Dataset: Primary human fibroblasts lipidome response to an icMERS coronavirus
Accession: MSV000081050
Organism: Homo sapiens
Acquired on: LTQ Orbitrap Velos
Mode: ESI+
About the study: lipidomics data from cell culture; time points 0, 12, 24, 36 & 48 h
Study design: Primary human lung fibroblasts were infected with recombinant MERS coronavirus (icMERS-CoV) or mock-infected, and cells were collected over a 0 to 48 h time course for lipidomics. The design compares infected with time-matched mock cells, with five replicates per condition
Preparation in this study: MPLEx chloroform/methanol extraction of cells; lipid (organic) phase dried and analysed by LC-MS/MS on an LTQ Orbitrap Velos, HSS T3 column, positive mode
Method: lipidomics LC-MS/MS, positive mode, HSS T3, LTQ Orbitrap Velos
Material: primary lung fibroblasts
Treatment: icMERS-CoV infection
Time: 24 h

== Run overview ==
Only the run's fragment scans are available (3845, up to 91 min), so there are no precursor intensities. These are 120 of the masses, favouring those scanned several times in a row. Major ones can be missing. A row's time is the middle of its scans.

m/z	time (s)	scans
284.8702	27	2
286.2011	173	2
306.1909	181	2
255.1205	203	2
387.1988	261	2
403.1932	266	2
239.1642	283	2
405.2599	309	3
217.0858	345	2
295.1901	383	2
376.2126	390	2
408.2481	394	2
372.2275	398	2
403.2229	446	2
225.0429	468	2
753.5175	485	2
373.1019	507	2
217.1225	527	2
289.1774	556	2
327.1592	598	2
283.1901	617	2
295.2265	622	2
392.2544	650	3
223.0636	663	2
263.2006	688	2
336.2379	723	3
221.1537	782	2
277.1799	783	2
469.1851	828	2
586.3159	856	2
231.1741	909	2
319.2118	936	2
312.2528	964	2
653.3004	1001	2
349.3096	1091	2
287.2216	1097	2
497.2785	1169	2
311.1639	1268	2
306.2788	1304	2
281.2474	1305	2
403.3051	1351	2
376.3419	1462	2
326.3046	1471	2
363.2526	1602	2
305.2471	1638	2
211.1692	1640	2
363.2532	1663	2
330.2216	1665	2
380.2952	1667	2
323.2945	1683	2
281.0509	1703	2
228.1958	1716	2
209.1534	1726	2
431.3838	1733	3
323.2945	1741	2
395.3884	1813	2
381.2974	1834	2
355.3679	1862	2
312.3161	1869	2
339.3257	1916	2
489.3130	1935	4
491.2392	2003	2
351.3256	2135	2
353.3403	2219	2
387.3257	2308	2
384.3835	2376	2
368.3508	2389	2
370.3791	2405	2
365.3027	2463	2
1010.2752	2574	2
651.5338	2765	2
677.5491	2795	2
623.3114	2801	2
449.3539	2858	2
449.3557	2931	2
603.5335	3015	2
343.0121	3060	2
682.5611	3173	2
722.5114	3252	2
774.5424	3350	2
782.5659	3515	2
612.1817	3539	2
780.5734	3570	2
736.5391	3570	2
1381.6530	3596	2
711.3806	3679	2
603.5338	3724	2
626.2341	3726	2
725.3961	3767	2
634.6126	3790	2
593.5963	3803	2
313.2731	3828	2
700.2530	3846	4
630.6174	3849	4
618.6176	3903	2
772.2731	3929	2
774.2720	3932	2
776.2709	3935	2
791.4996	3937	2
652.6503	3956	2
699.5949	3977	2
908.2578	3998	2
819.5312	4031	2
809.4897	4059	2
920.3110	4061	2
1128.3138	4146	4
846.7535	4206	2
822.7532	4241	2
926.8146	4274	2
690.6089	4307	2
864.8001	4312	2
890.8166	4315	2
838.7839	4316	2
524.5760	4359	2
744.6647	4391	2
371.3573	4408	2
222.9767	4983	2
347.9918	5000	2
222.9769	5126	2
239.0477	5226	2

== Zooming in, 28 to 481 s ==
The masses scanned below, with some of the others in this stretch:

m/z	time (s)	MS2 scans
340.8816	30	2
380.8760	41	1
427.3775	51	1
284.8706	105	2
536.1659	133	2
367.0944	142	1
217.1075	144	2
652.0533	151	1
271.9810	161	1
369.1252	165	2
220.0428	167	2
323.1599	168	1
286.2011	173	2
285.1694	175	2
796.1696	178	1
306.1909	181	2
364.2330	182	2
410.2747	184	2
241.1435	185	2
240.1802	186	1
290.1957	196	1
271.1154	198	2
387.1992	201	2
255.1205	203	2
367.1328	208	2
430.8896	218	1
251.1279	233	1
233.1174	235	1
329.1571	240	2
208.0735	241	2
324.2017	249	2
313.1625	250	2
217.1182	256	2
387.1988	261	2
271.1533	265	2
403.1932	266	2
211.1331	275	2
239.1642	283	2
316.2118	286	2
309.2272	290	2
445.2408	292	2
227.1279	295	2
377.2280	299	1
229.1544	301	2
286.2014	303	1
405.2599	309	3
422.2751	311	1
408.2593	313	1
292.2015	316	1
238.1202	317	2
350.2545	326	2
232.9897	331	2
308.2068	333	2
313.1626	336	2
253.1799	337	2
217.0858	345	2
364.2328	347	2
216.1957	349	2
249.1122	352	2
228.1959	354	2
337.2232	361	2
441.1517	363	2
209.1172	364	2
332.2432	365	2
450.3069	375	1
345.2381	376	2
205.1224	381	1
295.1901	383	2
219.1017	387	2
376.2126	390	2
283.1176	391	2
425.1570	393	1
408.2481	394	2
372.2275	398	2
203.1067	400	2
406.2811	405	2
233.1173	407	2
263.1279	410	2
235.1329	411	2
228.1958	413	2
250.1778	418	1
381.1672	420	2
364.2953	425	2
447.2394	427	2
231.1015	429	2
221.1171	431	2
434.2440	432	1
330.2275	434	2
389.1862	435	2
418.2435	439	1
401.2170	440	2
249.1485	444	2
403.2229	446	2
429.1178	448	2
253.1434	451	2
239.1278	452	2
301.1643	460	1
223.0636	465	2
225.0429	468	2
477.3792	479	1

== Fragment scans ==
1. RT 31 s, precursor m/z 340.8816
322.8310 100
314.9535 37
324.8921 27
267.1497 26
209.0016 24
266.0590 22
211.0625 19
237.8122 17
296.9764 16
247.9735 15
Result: Likely inorganic or metal-containing ion.

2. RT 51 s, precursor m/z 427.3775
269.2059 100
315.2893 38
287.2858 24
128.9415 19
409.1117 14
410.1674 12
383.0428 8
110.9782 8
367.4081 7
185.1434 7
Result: Best ion formula, uncertain: C26H51O4+. Much of the strong signal is not assigned to this ion.

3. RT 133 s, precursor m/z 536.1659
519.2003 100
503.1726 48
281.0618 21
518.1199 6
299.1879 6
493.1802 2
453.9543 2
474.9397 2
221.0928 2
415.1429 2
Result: Likely siloxane background ion. This scan alone may not settle the call.

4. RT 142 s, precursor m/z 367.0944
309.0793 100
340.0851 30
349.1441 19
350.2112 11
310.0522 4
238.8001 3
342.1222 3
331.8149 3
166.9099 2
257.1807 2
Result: Candidate ion formulas, none certain: C19H16ClN4O2+ 0.16.

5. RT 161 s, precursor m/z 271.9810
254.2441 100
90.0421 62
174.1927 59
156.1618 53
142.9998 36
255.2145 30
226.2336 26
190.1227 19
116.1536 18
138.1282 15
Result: Not annotated.

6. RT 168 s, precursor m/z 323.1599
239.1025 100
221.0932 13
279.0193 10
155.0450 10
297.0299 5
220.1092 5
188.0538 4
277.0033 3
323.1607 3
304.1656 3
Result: Low-mass fragments fit 155.0450 C6H7N2O3+. Candidate ion formulas, none certain: C16H23N2O5+ 0.19.

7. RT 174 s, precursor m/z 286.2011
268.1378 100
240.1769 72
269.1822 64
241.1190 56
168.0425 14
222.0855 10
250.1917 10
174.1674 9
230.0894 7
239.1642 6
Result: Best ion formula, uncertain: C15H28NO4+. Much of the strong signal is not assigned to this ion.

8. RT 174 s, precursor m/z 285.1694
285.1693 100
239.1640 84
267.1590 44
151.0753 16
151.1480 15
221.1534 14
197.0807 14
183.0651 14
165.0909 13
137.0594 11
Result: Composition C15H25O5+; not identified further.
Peak assignments: 285.1693 C15H25O5+ precursor | 267.1590 C15H23O4+ (loss of H2O) | 239.1640 C14H23O3+ (loss of CH2O2) | 221.1534 C14H21O2+ (loss of CH2O2 + H2O) | 197.0807 C10H13O4+ (loss of C5H12O) | 183.0651 C9H11O4+ (loss of C6H14O) | 165.0909 C10H13O2+ (loss of C5H12O3) | 151.1480 C11H19+ (loss of C4H6O5) | 151.0753 C9H11O2+ (loss of C6H14O3) | 137.0594 C8H9O2+ (loss of C7H16O3)

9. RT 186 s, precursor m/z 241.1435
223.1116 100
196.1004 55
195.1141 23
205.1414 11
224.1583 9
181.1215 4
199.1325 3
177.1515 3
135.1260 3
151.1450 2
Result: Composition C13H21O4+; not identified further. This scan alone may not settle the call. Much of the strong signal is not assigned to this ion.

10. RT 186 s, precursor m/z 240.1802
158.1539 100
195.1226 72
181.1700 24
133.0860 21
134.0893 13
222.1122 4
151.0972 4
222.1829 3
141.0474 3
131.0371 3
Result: Precursor loses C2H7N to 195.1226.

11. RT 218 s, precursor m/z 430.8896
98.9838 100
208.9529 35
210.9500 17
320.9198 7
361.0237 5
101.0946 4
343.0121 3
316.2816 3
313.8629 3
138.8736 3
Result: Likely inorganic or metal-containing ion.

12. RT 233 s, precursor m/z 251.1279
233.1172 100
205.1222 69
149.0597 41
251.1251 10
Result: Ion C14H19O4+, likely [M+H]+ of C14H18O4; structure open.
Structure candidates for C14H18O4 [M+H]+, most likely first: 5-(4-ethoxyphenyl)-3-methyl-5-oxopentanoic acid, CCOc1ccc(C(=O)CC(C)CC(=O)O)cc1 (22%) | 6-(4-ethoxyphenyl)-6-oxohexanoic acid, CCOc1ccc(C(=O)CCCCC(=O)O)cc1 (17%) | something else (61%)
Peak assignments: 251.1251 C14H19O4+ precursor | 233.1172 C14H17O3+ (loss of H2O) | 205.1222 C13H17O2+ (loss of CH2O2) | 149.0597 C9H9O2+ (loss of C5H10O2)

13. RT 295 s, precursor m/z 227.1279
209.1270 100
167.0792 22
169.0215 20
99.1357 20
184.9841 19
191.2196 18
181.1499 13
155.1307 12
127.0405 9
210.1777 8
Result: Composition C12H19O4+; not identified further. This scan alone may not settle the call. Much of the strong signal is not assigned to this ion.

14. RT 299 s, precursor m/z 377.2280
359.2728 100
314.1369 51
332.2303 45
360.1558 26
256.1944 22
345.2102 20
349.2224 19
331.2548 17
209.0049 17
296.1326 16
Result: Unassigned.

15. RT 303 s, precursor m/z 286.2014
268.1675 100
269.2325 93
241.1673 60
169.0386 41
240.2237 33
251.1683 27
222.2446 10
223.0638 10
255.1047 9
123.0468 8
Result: Best ion formula, uncertain: C15H28NO4+.

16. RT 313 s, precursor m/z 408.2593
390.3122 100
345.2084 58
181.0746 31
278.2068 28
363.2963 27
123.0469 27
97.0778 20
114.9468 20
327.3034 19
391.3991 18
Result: Best ion formula, uncertain: C19H38NO8+. This scan alone may not settle the call. Much of the strong signal is not assigned to this ion.

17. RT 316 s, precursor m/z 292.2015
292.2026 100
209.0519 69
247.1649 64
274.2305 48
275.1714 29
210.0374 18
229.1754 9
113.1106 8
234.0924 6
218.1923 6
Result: Best ion formula, uncertain: C16H26N3O2+. This scan alone may not settle the call. Much of the strong signal is not assigned to this ion.

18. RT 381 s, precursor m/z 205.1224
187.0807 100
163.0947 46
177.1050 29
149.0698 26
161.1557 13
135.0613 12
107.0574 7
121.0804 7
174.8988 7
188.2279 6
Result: Composition C13H17O2+; not identified further. This scan alone may not settle the call. Much of the strong signal is not assigned to this ion.

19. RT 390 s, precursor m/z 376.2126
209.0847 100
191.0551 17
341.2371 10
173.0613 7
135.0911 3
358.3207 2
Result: Composition C21H30NO5+; not identified further. This scan alone may not settle the call. Much of the strong signal is not assigned to this ion.

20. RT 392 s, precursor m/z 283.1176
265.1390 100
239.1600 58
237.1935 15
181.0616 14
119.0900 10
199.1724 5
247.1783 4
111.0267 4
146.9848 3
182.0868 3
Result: Composition C14H19O6+; not identified further. This scan alone may not settle the call. Much of the strong signal is not assigned to this ion.

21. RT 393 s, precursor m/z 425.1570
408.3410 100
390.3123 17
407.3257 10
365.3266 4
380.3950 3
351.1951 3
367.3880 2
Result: Best ion formula, uncertain: C22H26NaO7+. This ion alone may not settle the call. Much of the strong signal is not assigned to this ion.

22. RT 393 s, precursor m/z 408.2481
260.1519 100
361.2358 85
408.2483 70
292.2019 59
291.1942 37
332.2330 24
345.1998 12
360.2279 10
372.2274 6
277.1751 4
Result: Candidate ion formulas, none certain: C21H34N3O5+ 0.79. The first would be C21H33N3O5 as [M+H]+. Under C21H34N3O5+: fragments: 372.2274 C21H30N3O3+, 360.2279 C20H30N3O3+, 332.2330 C19H30N3O2+, 292.2019 C16H26N3O2+, 277.1751 C12H25N2O5+.

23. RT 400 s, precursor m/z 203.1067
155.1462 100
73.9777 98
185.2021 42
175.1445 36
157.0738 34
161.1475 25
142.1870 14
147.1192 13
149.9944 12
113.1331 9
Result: Best ion formula, uncertain: C13H15O2+. This ion alone may not settle the call. Much of the strong signal is not assigned to this ion.

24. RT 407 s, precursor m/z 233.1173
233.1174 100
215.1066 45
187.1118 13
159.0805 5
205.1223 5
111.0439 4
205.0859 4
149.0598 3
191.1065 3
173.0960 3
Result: Composition C14H17O3+; not identified further.
Peak assignments: 233.1174 C14H17O3+ precursor | 215.1066 C14H15O2+ (loss of H2O) | 205.1223 C13H17O2+ (loss of CO) | 205.0859 C12H13O3+ (loss of C2H4) | 191.1065 C12H15O2+ (loss of C2H2O) | 187.1118 C13H15O+ (loss of CH2O2) | 173.0960 C12H13O+ (loss of C2H4O2) | 159.0805 C11H11O+ (loss of C3H6O2) | 149.0598 C9H9O2+ (loss of C5H8O) | 111.0439 C6H7O2+ (loss of C8H10O)

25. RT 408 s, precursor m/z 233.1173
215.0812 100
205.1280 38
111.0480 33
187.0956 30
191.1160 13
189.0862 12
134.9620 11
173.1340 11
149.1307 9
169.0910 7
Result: Composition C14H17O3+; not identified further. This scan alone may not settle the call. Much of the strong signal is not assigned to this ion.

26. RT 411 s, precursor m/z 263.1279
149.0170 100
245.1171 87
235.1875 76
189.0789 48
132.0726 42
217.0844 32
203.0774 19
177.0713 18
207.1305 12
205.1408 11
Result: Composition C15H19O4+; not identified further. This scan alone may not settle the call. Much of the strong signal is not assigned to this ion.

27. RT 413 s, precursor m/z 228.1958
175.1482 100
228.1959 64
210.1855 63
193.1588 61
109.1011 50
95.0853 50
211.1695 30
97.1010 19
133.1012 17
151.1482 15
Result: Composition C13H26NO2+; not identified further.
Peak assignments: 228.1959 C13H26NO2+ precursor | 211.1695 C13H23O2+ (loss of NH3) | 210.1855 C13H24NO+ (loss of H2O) | 193.1588 C13H21O+ (loss of H2O + NH3) | 175.1482 C13H19+ (loss of 2 H2O + NH3) | 151.1482 C11H19+ (loss of C2H7NO2) | 133.1012 C10H13+ | 109.1011 C8H13+ (loss of C5H13NO2) | 97.1010 C7H13+ (loss of C6H13NO2) | 95.0853 C7H11+ (loss of C6H15NO2)

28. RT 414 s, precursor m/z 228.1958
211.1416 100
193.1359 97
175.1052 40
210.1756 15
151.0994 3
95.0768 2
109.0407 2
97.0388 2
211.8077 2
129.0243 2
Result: Best ion formula, uncertain: C13H26NO2+. This scan alone may not settle the call. Much of the strong signal is not assigned to this ion.

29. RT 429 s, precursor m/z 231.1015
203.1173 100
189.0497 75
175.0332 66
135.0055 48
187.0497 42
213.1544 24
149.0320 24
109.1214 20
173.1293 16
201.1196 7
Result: Best ion formula, uncertain: C14H15O3+. This scan alone may not settle the call. Much of the strong signal is not assigned to this ion.

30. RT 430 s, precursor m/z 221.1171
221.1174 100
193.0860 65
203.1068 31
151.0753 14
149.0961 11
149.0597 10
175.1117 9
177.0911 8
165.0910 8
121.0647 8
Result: Composition C13H17O3+; not identified further.
Peak assignments: 221.1174 C13H17O3+ precursor | 203.1068 C13H15O2+ (loss of H2O) | 193.0860 C11H13O3+ (loss of C2H4) | 177.0911 C11H13O2+ (loss of C2H4O) | 175.1117 C12H15O+ (loss of CH2O2) | 165.0910 C10H13O2+ (loss of C3H4O) | 151.0753 C9H11O2+ (loss of C4H6O) | 149.0961 C10H13O+ (loss of C3H4O2) | 149.0597 C9H9O2+ (loss of C4H8O) | 121.0647 C8H9O+ (loss of C5H8O2)

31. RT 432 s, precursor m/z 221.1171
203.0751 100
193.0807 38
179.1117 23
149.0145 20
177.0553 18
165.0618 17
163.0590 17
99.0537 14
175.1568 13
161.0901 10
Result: Composition C13H17O3+; not identified further. This scan alone may not settle the call. Much of the strong signal is not assigned to this ion.

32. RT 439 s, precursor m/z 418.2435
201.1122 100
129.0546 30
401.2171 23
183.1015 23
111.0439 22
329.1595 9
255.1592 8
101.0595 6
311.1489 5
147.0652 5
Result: Level 3: C20H32O8 | [M+NH4]+ | (AA-BD)2 cylic or isomer | O=C1CCCCC(=O)OCCCCOC(=O)CCCCC(=O)OCCCCO1.
Peak assignments: 401.2171 C20H33O8+ (loss of NH3) | 255.1592 C14H23O4+ (loss of C6H13NO4) | 201.1122 C10H17O4+ | 183.1015 C10H15O3+ | 147.0652 C6H11O4+ | 129.0546 C6H9O3+ | 111.0439 C6H7O2+ | 101.0595 C5H9O2+

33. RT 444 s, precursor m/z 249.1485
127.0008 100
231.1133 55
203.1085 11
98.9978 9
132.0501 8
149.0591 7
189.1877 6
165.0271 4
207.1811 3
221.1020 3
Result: Composition C15H21O3+; not identified further. This scan alone may not settle the call. Much of the strong signal is not assigned to this ion.

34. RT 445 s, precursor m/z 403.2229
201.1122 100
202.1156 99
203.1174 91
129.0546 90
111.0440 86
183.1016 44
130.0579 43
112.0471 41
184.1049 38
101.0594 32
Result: Likely magnesium adduct ion: MgC16H35N4O4S+.

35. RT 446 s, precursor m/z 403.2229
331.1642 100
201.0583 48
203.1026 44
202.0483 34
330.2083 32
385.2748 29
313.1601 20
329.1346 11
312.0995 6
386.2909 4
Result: Best ion formula, uncertain: C22H31N2O5+.

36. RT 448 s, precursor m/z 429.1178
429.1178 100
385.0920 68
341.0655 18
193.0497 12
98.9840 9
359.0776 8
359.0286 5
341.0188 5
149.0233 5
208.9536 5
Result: Ion C22H21O9+, likely [M+H]+ of C22H20O9; structure open.
Structure candidates for C22H20O9 [M+H]+, most likely first: O=C1OCCOCCOC(=O)c2ccc(cc2)C(=O)OCCOC(=O)c2ccc1cc2 (40%) | O=C1OCCOCCOC(=O)c2cccc(c2)C(=O)OCCOC(=O)c2cccc1c2 (21%) | O=C1OCCOCCOC(=O)c2ccccc2C(=O)OCCOC(=O)c2ccccc21 (5%) | something else (34%)
Peak assignments: 429.1178 C22H21O9+ precursor | 385.0920 C20H17O8+ (loss of C2H4O) | 341.0655 C18H13O7+ (loss of C4H8O2) | 193.0497 C10H9O4+ | 149.0233 C8H5O3+

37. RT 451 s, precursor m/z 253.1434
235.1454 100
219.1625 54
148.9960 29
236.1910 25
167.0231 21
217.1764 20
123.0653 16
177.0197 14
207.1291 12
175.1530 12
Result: Composition C14H21O4+; not identified further. This scan alone may not settle the call. Much of the strong signal is not assigned to this ion.

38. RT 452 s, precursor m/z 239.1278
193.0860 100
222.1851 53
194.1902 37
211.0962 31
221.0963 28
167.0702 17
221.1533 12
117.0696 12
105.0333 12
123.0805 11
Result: Ion C13H19O4+, likely [M+H]+ of C13H18O4; structure open.
Peak assignments: 211.0962 C11H15O4+ (loss of C2H4) | 193.0860 C11H13O3+ (loss of C2H6O) | 167.0702 C9H11O3+ (loss of C4H8O) | 123.0805 C8H11O+ (loss of C5H8O3) | 117.0696 C9H9+ (loss of C4H10O4) | 105.0333 C7H5O+ (loss of C6H14O3)

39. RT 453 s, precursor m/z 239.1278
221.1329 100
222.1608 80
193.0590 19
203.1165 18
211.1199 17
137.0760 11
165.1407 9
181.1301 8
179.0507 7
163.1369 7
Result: Best ion formula, uncertain: C13H19O4+. This scan alone may not settle the call. Much of the strong signal is not assigned to this ion.

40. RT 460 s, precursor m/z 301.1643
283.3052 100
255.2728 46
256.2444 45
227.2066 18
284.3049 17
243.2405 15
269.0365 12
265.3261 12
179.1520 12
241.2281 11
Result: Best ion formula, uncertain: C15H25O6+. This ion alone may not settle the call. Much of the strong signal is not assigned to this ion.

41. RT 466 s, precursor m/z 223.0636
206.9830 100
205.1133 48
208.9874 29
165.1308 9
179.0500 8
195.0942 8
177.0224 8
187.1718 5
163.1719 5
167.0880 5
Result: Likely siloxane background ion. This scan alone may not settle the call.

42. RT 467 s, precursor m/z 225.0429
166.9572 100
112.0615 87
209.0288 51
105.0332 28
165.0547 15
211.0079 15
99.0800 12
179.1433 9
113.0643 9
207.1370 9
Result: Not annotated.

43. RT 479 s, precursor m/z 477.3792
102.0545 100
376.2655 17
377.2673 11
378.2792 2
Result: Best ion formula, uncertain: C27H49N4O3+.
Peak assignments: 377.2673 C21H35N3O3+• | 102.0545 C4H8NO2+

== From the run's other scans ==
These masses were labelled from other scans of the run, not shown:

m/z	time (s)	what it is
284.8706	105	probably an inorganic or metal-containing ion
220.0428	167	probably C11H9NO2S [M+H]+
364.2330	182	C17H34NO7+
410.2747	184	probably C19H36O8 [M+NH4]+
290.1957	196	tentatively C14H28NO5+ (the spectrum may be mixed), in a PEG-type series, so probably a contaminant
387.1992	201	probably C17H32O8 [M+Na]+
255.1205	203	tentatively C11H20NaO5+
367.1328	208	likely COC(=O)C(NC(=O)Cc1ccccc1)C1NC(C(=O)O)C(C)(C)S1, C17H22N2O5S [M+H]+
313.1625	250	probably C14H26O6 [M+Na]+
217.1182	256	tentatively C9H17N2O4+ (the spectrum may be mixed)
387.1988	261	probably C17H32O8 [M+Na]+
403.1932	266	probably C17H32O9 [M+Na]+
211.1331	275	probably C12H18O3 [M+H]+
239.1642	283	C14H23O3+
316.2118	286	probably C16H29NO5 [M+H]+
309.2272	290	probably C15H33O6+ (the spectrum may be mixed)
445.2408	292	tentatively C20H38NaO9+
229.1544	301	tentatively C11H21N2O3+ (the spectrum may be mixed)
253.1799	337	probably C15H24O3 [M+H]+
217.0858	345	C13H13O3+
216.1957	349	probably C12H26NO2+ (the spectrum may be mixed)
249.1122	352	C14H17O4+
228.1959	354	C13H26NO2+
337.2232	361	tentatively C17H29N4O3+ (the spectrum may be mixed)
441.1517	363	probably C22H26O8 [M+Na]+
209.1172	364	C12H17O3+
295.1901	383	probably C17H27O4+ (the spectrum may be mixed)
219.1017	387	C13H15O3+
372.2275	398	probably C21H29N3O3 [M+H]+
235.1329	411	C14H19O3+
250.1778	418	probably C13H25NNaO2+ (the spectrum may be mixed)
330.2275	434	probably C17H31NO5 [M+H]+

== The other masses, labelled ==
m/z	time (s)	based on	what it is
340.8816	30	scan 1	probably an inorganic or metal-containing ion
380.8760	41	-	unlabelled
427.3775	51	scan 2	tentatively C26H51O4+ (the spectrum may be mixed)
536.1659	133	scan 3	probably a siloxane background ion
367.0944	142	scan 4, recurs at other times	unlabelled (perhaps background, or a peak's tail)
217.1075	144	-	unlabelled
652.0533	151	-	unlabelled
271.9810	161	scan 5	unlabelled
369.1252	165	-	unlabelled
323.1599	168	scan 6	unlabelled
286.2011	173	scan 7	tentatively C15H28NO4+ (the spectrum may be mixed)
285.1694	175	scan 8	C15H25O5+
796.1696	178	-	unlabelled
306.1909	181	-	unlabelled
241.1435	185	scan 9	probably C13H21O4+ (the spectrum may be mixed)
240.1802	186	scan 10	unlabelled
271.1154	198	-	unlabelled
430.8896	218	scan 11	probably an inorganic or metal-containing ion
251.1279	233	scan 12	probably C14H18O4 [M+H]+
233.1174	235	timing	probably [M+H-H2O]+ of the molecule that gives 251.1279 (C14H18O4)
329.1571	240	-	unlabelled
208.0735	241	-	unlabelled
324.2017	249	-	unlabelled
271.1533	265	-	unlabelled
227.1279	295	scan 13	probably C12H19O4+ (the spectrum may be mixed)
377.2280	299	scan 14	unlabelled
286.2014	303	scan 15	tentatively C15H28NO4+
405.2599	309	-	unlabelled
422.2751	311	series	probably an ethoxylated polymer, in a series 44.026 Da apart in neutral mass
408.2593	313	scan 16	tentatively C19H38NO8+ (the spectrum may be mixed)
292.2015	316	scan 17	tentatively C16H26N3O2+ (the spectrum may be mixed)
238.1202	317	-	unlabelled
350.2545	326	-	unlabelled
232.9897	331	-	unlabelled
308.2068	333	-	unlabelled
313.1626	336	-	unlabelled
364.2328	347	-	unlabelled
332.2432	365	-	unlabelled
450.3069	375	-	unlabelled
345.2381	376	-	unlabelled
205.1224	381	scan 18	probably C13H17O2+ (the spectrum may be mixed)
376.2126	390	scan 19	probably C21H30NO5+ (the spectrum may be mixed)
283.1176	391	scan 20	probably C14H19O6+ (the spectrum may be mixed)
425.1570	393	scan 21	tentatively C22H26NaO7+ (the spectrum may be mixed)
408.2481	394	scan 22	unlabelled
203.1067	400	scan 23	tentatively C13H15O2+ (the spectrum may be mixed)
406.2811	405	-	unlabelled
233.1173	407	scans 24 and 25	C14H17O3+
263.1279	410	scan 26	probably C15H19O4+ (the spectrum may be mixed)
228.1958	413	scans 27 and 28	C13H26NO2+
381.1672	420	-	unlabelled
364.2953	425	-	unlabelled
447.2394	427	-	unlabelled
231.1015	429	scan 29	tentatively C14H15O3+ (the spectrum may be mixed)
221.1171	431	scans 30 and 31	C13H17O3+
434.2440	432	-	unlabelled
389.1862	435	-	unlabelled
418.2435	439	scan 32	tentatively (AA-BD)2 cylic or an isomer, C20H32O8 [M+NH4]+, usually a lab contaminant
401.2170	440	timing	probably [M+H]+ of the molecule that gives 418.2435 (tentatively (AA-BD)2 cylic or an isomer), usually a lab contaminant
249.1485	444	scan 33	probably C15H21O3+ (the spectrum may be mixed)
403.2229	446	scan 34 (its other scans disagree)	probably a magnesium adduct ion
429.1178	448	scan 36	probably C22H20O9 [M+H]+
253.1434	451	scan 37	probably C14H21O4+ (the spectrum may be mixed)
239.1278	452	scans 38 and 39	probably C13H18O4 [M+H]+
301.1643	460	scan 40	tentatively C15H25O6+ (the spectrum may be mixed)
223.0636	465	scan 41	probably a siloxane background ion
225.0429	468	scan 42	unlabelled
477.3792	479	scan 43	tentatively C27H49N4O3+

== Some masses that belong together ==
- At 233 s, 2 masses probably come from one molecule, C14H18O4: 251.1279 [M+H]+ and 233.1174 [M+H-H2O]+.
- At 439 s, 2 masses probably come from one molecule, tentatively (AA-BD)2 cylic or an isomer (C20H32O8), usually a lab contaminant: 418.2435 [M+NH4]+ and 401.2170 [M+H]+.